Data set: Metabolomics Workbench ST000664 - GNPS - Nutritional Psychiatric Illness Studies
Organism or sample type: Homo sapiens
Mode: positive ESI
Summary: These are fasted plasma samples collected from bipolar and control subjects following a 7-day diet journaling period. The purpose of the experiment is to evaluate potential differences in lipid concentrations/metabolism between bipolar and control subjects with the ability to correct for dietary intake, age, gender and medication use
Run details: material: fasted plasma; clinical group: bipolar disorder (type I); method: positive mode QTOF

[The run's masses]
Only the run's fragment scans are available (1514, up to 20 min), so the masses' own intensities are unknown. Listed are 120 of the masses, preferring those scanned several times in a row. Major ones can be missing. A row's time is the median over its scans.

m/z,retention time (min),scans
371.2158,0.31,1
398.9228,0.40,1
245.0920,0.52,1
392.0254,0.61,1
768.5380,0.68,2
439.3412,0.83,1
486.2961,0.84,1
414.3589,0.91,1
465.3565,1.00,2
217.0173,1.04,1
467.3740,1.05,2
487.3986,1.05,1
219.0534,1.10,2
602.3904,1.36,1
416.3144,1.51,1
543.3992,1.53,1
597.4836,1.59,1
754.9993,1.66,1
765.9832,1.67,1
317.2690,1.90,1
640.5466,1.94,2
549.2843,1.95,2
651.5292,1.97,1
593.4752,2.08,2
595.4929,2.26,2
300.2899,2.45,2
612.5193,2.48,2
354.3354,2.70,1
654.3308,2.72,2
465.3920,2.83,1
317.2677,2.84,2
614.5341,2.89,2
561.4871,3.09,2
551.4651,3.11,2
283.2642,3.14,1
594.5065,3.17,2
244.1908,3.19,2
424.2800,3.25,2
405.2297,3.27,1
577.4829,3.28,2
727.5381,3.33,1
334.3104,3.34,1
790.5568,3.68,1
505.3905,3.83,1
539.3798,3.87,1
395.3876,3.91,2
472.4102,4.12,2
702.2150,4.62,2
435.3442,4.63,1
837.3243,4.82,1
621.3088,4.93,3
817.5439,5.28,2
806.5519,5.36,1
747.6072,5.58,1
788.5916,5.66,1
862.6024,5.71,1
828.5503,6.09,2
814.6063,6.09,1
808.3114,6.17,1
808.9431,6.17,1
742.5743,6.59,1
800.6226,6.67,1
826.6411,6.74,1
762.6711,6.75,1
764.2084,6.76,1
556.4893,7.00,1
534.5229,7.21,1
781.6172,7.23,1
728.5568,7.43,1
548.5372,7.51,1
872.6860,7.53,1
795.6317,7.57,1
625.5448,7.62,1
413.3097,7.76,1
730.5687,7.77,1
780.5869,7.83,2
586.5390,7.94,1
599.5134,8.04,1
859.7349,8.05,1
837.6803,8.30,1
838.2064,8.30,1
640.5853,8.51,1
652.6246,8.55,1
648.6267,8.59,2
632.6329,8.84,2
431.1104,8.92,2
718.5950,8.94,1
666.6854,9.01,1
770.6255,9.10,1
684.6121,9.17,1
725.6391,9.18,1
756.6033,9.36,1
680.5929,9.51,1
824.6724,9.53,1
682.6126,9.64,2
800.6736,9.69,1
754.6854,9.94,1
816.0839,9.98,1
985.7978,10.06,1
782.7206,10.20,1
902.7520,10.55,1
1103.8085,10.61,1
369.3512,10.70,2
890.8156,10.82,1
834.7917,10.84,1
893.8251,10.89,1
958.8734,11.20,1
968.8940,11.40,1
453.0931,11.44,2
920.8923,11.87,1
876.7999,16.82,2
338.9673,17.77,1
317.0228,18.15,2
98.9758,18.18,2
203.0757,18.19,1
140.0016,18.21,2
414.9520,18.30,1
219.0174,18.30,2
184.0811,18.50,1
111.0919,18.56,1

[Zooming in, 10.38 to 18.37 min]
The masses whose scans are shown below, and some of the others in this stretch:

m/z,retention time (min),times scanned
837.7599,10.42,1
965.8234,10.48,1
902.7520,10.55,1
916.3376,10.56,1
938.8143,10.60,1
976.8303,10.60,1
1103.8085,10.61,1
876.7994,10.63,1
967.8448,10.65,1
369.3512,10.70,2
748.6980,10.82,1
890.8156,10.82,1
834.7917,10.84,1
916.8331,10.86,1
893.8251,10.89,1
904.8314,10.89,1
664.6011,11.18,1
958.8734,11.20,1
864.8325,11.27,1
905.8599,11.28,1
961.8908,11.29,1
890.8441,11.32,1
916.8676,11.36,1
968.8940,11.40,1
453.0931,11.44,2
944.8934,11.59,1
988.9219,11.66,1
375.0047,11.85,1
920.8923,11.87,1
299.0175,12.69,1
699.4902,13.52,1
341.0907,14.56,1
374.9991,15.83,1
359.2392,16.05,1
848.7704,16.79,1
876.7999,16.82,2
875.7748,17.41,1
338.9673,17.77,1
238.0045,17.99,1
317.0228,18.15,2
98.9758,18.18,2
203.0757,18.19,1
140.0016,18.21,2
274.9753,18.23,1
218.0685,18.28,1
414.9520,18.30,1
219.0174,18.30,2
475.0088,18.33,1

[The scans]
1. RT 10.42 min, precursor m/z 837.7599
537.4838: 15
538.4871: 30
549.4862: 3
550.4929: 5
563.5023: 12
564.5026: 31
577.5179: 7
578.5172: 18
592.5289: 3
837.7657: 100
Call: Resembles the [M+NH4]+ spectrum of TG 47:1 (m/z 808.7389); the precursor differs by +CH3N. Likely C51H97NO6, observed as [M+NH4]+. The scaffold is a hypothesis.
Fragment ions:
m/z 592.5289 C37H70NO4+
m/z 837.7657 C51H101N2O6+ precursor

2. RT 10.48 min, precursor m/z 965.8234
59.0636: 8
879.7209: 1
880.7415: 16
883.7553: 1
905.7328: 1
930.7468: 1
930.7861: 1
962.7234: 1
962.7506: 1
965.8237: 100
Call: Ion formula probably C61H109N2O6+. This ion alone may not settle the call. (p = 0.78).
Fragment ions:
m/z 879.7209 C55H95N2O6+
m/z 880.7415 C56H98NO6+
m/z 965.8237 C61H109N2O6+ precursor

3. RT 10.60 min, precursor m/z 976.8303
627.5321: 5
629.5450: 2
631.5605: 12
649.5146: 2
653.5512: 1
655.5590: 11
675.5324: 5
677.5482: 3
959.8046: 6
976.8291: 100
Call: Composition C63H110NO6+; not identified further. (p = 0.98). Likely class: Glycerolipids.
Fragment ions:
m/z 627.5321 C41H71O4+
m/z 653.5512 C43H73O4+
m/z 655.5590 C42H73NO4+•
m/z 675.5324 C45H71O4+
m/z 677.5482 C45H73O4+
m/z 959.8046 C63H107O6+
m/z 976.8291 C63H110NO6+ precursor

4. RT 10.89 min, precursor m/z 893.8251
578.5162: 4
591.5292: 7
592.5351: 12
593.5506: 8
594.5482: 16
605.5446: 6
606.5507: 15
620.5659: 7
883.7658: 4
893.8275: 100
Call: Composition C55H109N2O6+; not identified further. This ion alone may not settle the call. (p = 0.94).
Fragment ions:
m/z 578.5162 C36H68NO4+
m/z 591.5292 C33H71N2O6+
m/z 593.5506 C38H73O4+
m/z 594.5482 C37H72NO4+
m/z 605.5446 C34H73N2O6+
m/z 606.5507 C38H72NO4+
m/z 620.5659 C39H74NO4+
m/z 893.8275 C55H109N2O6+ precursor

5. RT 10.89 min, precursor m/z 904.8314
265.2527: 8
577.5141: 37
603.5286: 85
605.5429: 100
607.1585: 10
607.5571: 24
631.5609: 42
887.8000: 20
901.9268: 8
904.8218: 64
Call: Formula only (level 4): ion C57H110NO6+; adduct uncertain.
Fragment ions:
m/z 265.2527 C18H33O+
m/z 605.5429 C38H71NO4+•

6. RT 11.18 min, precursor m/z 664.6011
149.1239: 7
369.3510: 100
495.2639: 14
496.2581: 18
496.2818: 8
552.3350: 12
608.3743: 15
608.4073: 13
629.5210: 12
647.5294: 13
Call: Fragments are those of a cholesteryl ester. Mass fits CE 18:3, C45H74O2, as [M+NH4]+.
Fragment ions:
m/z 369.3510 C27H45+

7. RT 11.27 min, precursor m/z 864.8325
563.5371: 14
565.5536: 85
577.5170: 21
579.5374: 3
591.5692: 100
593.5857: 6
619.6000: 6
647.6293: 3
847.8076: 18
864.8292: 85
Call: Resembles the [M+NH4]+ spectrum of TG O-50:1 (m/z 836.8066); the precursor differs by +C2H4. So [M+NH4]+ of C55H106O5. Probably C2H4 more (chain two carbons longer, or two methyls); the site is not known. The formula is firmer than the structure.
Fragment ions:
m/z 565.5536 C37H73O3+
m/z 591.5692 C39H75O3+
m/z 593.5857 C39H77O3+
m/z 619.6000 C41H79O3+
m/z 847.8076 C55H107O5+

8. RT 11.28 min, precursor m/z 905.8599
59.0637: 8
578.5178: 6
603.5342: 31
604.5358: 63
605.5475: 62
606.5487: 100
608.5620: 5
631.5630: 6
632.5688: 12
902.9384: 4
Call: Composition C57H113N2O5+; not identified further. This ion alone may not settle the call. (p = 0.96).
Fragment ions:
m/z 578.5178 C36H68NO4+
m/z 605.5475 C39H73O4+
m/z 606.5487 C38H72NO4+
m/z 608.5620 C38H74NO4+

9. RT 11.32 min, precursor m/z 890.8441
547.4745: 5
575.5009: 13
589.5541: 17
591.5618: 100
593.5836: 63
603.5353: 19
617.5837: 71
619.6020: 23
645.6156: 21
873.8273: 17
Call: Composition C57H112NO5+; not identified further. (p = 0.99). Likely class: Glycerolipids.
Fragment ions:
m/z 589.5541 C39H73O3+
m/z 619.6020 C41H79O3+
m/z 645.6156 C43H81O3+
m/z 873.8273 C57H109O5+

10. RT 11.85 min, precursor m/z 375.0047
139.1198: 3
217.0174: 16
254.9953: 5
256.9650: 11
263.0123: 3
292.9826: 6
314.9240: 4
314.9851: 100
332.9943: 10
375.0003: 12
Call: Likely inorganic or metal-containing ion. (p = 0.80)

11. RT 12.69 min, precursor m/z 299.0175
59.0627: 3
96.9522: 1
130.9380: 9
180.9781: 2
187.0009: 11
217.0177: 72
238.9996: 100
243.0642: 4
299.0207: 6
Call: Candidate ion formulas, none certain: C10H12NaO7S+, score 0.21.

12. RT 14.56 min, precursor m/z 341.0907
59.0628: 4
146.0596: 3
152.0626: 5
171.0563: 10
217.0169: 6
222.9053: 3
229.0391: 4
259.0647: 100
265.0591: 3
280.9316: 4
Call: Candidate ion formulas, none certain: C13H17N4O5S+, score 0.22.

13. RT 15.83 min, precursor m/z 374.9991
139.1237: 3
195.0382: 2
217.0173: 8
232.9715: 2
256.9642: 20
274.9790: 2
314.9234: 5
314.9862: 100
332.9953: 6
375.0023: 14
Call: Likely inorganic or metal-containing ion. (p = 0.80)

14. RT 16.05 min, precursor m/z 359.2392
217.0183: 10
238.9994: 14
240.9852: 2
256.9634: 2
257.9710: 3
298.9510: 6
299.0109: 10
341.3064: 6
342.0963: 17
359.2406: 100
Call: Ion formula probably C17H36NaO6+. This ion alone may not settle the call.

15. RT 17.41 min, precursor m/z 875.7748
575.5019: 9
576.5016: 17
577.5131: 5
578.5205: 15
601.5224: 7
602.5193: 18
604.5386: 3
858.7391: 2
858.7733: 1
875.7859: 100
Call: Formula C54H99NO6 ([M+NH4]+), rings plus double bonds: 6. No structure assigned.
Fragment ions:
m/z 576.5016 C36H66NO4+
m/z 577.5131 C32H69N2O6+
m/z 601.5224 C39H69O4+
m/z 602.5193 C38H68NO4+
m/z 875.7859 C54H103N2O6+ precursor

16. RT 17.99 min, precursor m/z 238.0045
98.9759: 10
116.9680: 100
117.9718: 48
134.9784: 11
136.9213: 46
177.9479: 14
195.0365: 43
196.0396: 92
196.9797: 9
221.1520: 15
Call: Likely inorganic or metal-containing ion. (p = 0.80)

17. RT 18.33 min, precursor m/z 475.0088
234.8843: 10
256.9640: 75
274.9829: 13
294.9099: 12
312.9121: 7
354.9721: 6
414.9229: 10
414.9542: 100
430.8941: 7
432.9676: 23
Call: Likely inorganic or metal-containing ion. (p = 0.80)

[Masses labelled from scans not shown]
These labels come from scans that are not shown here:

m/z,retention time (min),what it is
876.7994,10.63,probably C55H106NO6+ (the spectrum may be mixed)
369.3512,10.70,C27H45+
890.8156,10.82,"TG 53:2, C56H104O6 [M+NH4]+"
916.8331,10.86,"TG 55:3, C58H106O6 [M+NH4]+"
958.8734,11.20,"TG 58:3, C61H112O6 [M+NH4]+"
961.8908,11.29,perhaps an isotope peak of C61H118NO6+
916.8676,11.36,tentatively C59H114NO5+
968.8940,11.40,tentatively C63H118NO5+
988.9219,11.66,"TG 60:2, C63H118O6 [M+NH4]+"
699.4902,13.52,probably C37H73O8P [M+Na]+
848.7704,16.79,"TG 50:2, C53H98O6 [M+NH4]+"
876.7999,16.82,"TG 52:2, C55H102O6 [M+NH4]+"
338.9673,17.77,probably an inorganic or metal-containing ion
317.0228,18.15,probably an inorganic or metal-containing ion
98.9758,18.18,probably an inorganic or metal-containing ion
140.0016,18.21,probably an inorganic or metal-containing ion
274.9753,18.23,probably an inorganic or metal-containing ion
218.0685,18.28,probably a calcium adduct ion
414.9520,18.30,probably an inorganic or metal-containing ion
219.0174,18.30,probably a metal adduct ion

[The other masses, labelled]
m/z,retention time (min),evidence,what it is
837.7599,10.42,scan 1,probably C51H97NO6 [M+NH4]+
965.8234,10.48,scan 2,tentatively C61H109N2O6+
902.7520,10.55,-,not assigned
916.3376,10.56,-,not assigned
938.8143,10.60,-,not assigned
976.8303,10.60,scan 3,C63H110NO6+
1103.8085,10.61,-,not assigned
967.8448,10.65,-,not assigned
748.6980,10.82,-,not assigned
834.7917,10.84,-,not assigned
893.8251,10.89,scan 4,probably C55H109N2O6+
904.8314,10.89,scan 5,C57H110NO6+
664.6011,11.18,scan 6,"CE 18:3, C45H74O2 [M+NH4]+"
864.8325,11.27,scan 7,probably C55H106O5 [M+NH4]+
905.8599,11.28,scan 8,probably C57H113N2O5+
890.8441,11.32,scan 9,C57H112NO5+
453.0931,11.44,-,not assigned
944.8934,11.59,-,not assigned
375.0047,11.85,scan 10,probably an inorganic or metal-containing ion
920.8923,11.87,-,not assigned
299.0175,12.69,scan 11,not assigned
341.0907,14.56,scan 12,not assigned
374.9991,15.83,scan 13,probably an inorganic or metal-containing ion
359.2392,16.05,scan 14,tentatively C17H36NaO6+
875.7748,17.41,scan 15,probably C54H99NO6 [M+NH4]+
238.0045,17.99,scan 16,probably an inorganic or metal-containing ion
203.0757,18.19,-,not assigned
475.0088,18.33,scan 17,probably an inorganic or metal-containing ion